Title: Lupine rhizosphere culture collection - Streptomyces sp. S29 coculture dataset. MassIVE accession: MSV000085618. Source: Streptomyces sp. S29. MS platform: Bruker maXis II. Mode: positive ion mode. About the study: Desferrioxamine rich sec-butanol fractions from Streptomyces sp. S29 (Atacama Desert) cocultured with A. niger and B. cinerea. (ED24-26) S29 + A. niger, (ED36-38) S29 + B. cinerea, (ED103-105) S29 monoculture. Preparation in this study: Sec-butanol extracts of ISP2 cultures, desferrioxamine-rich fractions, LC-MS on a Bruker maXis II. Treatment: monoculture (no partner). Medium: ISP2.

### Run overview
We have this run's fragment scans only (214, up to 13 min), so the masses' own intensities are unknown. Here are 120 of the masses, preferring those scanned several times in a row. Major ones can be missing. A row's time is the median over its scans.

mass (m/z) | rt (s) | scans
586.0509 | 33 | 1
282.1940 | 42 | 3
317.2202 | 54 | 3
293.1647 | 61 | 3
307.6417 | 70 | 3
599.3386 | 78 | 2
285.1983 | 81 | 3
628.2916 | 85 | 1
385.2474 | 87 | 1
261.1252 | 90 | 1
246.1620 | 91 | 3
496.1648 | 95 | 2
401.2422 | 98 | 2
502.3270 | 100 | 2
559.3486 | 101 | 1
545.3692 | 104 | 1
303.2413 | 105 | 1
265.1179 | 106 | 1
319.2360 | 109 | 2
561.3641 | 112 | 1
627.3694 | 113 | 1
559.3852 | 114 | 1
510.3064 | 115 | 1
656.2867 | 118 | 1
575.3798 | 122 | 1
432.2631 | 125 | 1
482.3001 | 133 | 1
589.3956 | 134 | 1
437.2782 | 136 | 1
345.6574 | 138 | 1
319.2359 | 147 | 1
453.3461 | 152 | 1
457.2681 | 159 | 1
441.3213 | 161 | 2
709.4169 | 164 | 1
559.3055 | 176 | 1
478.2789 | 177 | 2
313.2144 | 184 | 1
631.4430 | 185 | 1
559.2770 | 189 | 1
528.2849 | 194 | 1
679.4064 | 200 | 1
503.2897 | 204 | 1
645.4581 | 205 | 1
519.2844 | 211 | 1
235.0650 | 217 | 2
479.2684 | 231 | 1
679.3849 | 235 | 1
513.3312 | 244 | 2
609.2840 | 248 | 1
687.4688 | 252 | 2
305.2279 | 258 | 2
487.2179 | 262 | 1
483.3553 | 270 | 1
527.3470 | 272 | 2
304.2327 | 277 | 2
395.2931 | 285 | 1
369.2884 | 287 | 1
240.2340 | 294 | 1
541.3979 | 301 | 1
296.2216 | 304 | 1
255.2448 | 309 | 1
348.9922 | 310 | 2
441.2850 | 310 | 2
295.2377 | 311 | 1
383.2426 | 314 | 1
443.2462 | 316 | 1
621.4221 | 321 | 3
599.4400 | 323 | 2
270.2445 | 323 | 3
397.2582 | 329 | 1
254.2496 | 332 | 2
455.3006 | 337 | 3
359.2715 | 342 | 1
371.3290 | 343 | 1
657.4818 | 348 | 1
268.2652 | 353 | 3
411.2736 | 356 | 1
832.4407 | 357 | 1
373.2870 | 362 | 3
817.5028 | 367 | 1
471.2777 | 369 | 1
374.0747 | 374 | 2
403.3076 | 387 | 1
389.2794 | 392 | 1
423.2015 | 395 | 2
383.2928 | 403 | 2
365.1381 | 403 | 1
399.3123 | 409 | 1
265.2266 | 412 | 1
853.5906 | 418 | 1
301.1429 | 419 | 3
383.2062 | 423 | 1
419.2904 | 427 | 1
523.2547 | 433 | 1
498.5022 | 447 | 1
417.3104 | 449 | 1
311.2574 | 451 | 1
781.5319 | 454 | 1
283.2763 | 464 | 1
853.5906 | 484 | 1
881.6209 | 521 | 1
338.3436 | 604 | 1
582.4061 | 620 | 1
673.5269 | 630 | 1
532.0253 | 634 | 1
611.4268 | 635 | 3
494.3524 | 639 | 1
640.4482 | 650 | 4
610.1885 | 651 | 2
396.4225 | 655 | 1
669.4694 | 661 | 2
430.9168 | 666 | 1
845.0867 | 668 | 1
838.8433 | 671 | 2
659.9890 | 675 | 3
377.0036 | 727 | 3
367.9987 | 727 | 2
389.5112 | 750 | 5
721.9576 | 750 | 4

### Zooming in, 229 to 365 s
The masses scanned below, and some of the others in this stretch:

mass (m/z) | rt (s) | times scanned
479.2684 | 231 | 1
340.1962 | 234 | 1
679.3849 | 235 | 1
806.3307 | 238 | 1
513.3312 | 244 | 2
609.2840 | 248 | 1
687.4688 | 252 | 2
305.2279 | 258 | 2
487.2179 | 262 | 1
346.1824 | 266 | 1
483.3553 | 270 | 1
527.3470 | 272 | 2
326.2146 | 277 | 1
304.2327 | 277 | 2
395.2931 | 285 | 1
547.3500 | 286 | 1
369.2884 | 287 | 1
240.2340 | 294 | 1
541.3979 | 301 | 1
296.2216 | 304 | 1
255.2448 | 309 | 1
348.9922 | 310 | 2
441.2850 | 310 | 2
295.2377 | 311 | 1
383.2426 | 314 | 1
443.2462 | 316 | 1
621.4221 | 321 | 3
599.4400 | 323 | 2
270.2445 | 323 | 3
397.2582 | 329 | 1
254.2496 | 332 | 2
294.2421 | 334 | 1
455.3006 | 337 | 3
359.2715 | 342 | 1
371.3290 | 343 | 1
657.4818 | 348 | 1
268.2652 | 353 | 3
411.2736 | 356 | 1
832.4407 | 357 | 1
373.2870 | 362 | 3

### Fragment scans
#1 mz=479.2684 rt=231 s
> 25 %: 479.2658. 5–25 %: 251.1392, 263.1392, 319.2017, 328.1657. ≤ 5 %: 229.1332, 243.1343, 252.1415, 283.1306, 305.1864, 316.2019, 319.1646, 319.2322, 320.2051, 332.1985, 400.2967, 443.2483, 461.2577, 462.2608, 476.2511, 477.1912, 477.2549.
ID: Ion formula probably C27H35N4O4+. (p = 0.57).
Annotated peaks:
479.2658: C27H35N4O4+ precursor
462.2608: C27H34N4O3+•
328.1657: C18H22N3O3+
319.2017: C18H27N2O3+
319.1646: C17H23N2O4+
316.2019: C18H26N3O2+
305.1864: C17H25N2O3+
283.1306: C16H17N3O2+•
263.1392: C14H19N2O3+
251.1392: C13H19N2O3+
243.1343: C11H19N2O4+
229.1332: C14H17N2O+

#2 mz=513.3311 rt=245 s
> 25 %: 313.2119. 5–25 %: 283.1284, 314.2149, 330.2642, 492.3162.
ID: Ion C25H45N4O7+, likely [M+H]+ of C25H44N4O7; structure open. (p = 0.91). Class: Macrolactams.
Annotated peaks:
330.2642: C18H36NO4+
313.2119: C16H29N2O4+
283.1284: C13H19N2O5+

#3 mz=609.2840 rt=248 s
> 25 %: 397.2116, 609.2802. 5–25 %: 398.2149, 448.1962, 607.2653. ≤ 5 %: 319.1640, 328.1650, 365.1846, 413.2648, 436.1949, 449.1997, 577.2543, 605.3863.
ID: Likely Reserpine, COC(=O)C1C2CC3c4[nH]c5cc(OC)ccc5c4CCN3CC2CC(OC(=O)c2cc(OC)c(OC)c(OC)c2)C1OC (C33H40N2O9, [M+H]+). (p = 0.72).
Annotated peaks:
609.2802: C33H41N2O9+ precursor
577.2543: C32H37N2O8+
448.1962: C23H30NO8+
436.1949: C22H30NO8+
397.2116: C23H29N2O4+
365.1846: C22H25N2O3+
319.1640: C17H23N2O4+
Chance of each structure for C33H40N2O9 [M+H]+:
Reserpine, COC(=O)C1C2CC3c4[nH]c5cc(OC)ccc5c4CCN3CC2CC(OC(=O)c2cc(OC)c(OC)c(OC)c2)C1OC: 0.72
Methoserpidine, COC(=O)C1C2CC3c4[nH]c5ccc(OC)cc5c4CCN3CC2CC(OC(=O)c2cc(OC)c(OC)c(OC)c2)C1OC: 0.17
COC(=O)C1C(OC)C(OC(=O)c2cc(OC)c(OC)c(OC)c2)CC2CCN3CCc4c([nH]c5cc(OC)ccc45)C3C21: 0.05
something else: 0.06

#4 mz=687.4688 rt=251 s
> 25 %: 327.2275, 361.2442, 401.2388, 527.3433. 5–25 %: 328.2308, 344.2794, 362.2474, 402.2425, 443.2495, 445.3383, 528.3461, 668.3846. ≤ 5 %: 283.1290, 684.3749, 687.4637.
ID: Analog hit: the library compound | CC(=O)NCCCCCN(O)C(=O)CCC(=O)NCCCCCN(O)C(=O)CCC(=O)NCCCCCN(O)C(C)=O | [M+H]+ | delta +84.0939 | +C6H12. Ion C33H63N6O9+, neutral C33H62N6O9. Treat the relationship as a lead only.
Annotated peaks:
687.4637: C33H63N6O9+ precursor
527.3433: C26H47N4O7+
445.3383: C22H45N4O5+
443.2495: C20H35N4O7+
401.2388: C18H33N4O6+
361.2442: C16H33N4O5+
327.2275: C17H31N2O4+

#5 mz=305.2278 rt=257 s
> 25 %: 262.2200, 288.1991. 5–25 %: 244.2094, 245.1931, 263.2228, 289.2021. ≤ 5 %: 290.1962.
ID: Losses from the precursor: NH3 to 288.1991, HNCO to 262.2200. Tentative formulas, best first: C15H33N2O2S+, score 0.88. Top candidate: [M+H]+ of C15H32N2O2S. If C15H33N2O2S+: assigned product ions: 288.1991 C15H30NO2S+, 262.2200 C14H32NOS+, 245.1931 C14H29OS+, 244.2094 C14H30NS+. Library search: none.

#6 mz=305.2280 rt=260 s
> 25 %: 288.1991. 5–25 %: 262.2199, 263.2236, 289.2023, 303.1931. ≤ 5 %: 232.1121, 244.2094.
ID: Losses from the precursor: NH3 to 288.1991, HNCO to 262.2199. Tentative formulas, best first: C15H33N2O2S+, score 0.72. Top candidate: [M+H]+ of C15H32N2O2S. If C15H33N2O2S+: peaks explained: 288.1991 C15H30NO2S+, 262.2199 C14H32NOS+, 244.2094 C14H30NS+. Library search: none.

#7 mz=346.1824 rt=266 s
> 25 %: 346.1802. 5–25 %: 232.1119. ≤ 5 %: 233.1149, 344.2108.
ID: Ion formula probably C23H24NO2+. (p = 0.79).
Annotated peaks:
346.1802: C23H24NO2+ precursor
232.1119: C17H14N+
Chance of each structure:
C(=Cc1cc[n+](CCC2OCCCO2)c2ccccc12)c1ccccc1 as [M]+: 0.13
Oridamycin A, CC12CCC(O)C(C)(C(=O)O)C1CCc1cc3[nH]c4ccccc4c3cc12 as [M+H-H2O]+: 0.07
something else: 0.80

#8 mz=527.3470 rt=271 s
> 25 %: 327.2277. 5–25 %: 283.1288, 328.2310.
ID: Ion C26H47N4O7+, likely [M+H]+ of C26H46N4O7; structure open. (p = 1.00). Class: Macrolactams.
Annotated peaks:
327.2277: C17H31N2O4+
283.1288: C13H19N2O5+

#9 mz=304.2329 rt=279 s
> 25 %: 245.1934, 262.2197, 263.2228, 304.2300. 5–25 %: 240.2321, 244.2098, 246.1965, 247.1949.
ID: Losses from the precursor: C2H2O to 262.2197, C2H4O2 to 244.2098. Tentative formulas, best first: C16H34NO2S+, score 0.12. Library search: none.

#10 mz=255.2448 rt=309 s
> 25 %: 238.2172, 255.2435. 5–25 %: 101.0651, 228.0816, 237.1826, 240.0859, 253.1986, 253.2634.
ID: Ion formula probably C15H31N2O+.

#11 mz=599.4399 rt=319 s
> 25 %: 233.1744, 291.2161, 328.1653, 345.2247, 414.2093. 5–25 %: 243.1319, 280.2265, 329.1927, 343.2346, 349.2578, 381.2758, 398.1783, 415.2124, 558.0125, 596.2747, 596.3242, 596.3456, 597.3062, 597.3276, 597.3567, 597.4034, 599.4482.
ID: Ion formula probably C30H63O11+.

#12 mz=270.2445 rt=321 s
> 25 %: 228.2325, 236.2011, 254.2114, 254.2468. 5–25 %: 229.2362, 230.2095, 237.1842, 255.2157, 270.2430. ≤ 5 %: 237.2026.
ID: Ion formula C16H32NO2+; adduct and structure open. (p = 0.99).
Annotated peaks:
270.2430: C16H32NO2+ precursor
254.2114: C15H28NO2+
236.2011: C15H26NO+
228.2325: C14H30NO+

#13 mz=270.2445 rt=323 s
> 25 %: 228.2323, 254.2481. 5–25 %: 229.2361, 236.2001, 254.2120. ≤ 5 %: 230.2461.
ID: Ion formula C16H32NO2+; adduct and structure open.

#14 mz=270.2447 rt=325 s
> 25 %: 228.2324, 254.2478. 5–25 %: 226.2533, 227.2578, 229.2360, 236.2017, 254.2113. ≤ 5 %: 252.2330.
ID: Ion formula C16H32NO2+; adduct and structure open.

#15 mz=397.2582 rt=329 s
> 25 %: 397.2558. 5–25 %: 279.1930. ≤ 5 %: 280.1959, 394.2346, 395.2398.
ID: Ion formula C20H38NaO6+; adduct and structure open. (p = 0.92). Class: Prenol lipids.
Annotated peaks:
397.2558: C20H38NaO6+ precursor
279.1930: C15H28NaO3+

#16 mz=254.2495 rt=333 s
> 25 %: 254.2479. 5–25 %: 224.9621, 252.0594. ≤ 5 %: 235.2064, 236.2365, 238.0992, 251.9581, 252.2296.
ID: Ion formula probably C16H32NO+.

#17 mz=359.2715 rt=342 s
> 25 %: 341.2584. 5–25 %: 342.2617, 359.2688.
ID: Ion formula C22H35N2O2+; adduct and structure open. (p = 0.97).
Annotated peaks:
359.2688: C22H35N2O2+ precursor
341.2584: C22H33N2O+

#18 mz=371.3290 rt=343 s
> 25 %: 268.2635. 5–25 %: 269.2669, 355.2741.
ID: Ion formula probably C21H43N2O3+. (p = 0.77).
Annotated peaks:
268.2635: C17H34NO+

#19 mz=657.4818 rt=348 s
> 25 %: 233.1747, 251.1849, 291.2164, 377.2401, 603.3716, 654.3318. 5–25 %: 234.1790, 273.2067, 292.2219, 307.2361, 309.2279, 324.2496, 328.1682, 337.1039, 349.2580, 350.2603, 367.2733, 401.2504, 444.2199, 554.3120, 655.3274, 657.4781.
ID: Likely PPG (11), CC(O)COC(C)COC(C)COC(C)COC(C)COC(C)COC(C)COC(C)COC(C)COC(C)COC(C)CO (C33H68O12, [M+H]+).

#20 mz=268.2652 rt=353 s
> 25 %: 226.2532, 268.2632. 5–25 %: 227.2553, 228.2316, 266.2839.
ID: Losses from the precursor: C2H2O to 226.2532. Tentative formulas, best first: C17H34NO+, score 0.75. If C17H34NO+: fragments: 228.2316 C14H30NO+, 226.2532 C15H32N+. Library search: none.

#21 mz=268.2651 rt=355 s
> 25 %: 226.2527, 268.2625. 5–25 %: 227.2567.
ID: Losses from the precursor: C2H2O to 226.2527. Tentative formulas, best first: C17H34NO+, score 0.30. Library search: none.

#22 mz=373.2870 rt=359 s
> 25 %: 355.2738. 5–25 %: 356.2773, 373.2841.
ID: Ion C23H37N2O2+, likely [M+H]+ of C23H36N2O2; structure open. (p = 0.87).
Annotated peaks:
373.2841: C23H37N2O2+ precursor
355.2738: C23H35N2O+

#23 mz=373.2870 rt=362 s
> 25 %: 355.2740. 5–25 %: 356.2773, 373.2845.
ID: Ion C23H37N2O2+, likely [M+H]+ of C23H36N2O2; structure open. (p = 0.87).
Annotated peaks:
373.2845: C23H37N2O2+ precursor
355.2740: C23H35N2O+

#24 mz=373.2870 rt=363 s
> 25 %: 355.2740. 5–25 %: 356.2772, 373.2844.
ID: Ion C23H37N2O2+, likely [M+H]+ of C23H36N2O2; structure open. (p = 0.87).
Annotated peaks:
373.2844: C23H37N2O2+ precursor
355.2740: C23H35N2O+

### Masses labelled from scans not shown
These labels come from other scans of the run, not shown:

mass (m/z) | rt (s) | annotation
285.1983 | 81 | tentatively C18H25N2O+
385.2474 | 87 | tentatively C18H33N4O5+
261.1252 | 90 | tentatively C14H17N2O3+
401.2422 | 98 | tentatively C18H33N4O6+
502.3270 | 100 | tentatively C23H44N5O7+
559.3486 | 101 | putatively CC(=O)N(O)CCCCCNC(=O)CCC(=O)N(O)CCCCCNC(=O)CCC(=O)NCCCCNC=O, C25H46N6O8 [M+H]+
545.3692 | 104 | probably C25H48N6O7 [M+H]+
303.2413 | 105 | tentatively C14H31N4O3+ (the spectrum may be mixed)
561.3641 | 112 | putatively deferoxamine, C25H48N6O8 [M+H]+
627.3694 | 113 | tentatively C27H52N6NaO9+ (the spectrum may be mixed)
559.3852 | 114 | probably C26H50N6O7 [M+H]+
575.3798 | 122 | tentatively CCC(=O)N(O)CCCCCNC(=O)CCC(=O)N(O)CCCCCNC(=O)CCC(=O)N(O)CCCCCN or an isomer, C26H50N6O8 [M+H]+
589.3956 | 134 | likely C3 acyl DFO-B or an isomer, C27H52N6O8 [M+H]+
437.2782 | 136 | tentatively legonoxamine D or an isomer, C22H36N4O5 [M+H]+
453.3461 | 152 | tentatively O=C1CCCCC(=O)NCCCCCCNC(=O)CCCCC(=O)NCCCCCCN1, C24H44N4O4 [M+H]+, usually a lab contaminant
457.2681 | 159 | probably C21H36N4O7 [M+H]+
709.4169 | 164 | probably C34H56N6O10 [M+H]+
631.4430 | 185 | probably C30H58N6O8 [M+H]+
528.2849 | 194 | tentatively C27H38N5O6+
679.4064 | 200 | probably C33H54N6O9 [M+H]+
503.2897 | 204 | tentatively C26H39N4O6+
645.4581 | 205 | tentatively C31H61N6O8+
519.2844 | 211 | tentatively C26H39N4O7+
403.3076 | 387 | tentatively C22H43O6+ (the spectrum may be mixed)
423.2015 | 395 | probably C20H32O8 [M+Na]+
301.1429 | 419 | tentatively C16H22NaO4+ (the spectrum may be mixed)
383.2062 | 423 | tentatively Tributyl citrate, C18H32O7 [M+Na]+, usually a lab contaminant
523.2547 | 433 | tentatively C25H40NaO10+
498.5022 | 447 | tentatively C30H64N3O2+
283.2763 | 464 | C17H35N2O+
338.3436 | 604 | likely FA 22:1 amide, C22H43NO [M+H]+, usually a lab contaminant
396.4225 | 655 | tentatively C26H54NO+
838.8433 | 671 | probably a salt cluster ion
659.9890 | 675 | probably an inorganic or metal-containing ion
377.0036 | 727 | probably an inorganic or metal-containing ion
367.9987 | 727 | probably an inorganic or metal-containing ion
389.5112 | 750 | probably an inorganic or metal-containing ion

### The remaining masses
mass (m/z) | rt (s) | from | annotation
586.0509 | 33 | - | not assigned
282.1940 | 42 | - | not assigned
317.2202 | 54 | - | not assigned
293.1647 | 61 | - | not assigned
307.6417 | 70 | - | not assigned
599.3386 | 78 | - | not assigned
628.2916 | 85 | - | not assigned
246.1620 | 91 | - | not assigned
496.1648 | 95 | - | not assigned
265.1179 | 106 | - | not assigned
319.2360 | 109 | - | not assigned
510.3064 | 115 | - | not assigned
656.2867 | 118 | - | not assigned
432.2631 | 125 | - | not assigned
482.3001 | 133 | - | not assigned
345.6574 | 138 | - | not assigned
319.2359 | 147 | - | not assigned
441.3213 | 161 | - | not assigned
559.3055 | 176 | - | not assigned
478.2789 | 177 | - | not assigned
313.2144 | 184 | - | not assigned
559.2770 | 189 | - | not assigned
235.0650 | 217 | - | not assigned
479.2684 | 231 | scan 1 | tentatively C27H35N4O4+
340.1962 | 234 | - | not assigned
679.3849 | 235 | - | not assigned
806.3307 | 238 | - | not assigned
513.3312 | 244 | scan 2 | probably C25H44N4O7 [M+H]+
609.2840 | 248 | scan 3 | likely Reserpine, C33H40N2O9 [M+H]+, often an added standard
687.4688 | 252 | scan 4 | probably C33H62N6O9 [M+H]+
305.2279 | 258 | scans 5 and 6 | not assigned
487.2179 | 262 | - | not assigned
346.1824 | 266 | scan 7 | tentatively C23H24NO2+
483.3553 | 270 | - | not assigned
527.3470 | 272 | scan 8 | probably C26H46N4O7 [M+H]+
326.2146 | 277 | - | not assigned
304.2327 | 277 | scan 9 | not assigned
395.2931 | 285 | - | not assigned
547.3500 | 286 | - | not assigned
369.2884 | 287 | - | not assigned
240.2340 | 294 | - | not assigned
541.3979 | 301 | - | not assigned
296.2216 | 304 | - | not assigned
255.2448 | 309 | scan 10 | tentatively C15H31N2O+
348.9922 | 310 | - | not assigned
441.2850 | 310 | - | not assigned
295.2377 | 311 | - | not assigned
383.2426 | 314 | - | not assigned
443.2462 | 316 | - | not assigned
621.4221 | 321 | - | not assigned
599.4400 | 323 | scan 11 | tentatively C30H63O11+
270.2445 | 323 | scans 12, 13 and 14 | C16H32NO2+
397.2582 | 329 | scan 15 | C20H38NaO6+
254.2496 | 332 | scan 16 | tentatively C16H32NO+
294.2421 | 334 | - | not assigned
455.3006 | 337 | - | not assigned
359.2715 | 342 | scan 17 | C22H35N2O2+
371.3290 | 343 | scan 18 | tentatively C21H43N2O3+
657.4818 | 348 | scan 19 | likely PPG (11), C33H68O12 [M+H]+, usually a lab contaminant
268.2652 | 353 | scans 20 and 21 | not assigned
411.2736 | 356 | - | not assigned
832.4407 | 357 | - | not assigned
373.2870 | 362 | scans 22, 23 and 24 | probably C23H36N2O2 [M+H]+
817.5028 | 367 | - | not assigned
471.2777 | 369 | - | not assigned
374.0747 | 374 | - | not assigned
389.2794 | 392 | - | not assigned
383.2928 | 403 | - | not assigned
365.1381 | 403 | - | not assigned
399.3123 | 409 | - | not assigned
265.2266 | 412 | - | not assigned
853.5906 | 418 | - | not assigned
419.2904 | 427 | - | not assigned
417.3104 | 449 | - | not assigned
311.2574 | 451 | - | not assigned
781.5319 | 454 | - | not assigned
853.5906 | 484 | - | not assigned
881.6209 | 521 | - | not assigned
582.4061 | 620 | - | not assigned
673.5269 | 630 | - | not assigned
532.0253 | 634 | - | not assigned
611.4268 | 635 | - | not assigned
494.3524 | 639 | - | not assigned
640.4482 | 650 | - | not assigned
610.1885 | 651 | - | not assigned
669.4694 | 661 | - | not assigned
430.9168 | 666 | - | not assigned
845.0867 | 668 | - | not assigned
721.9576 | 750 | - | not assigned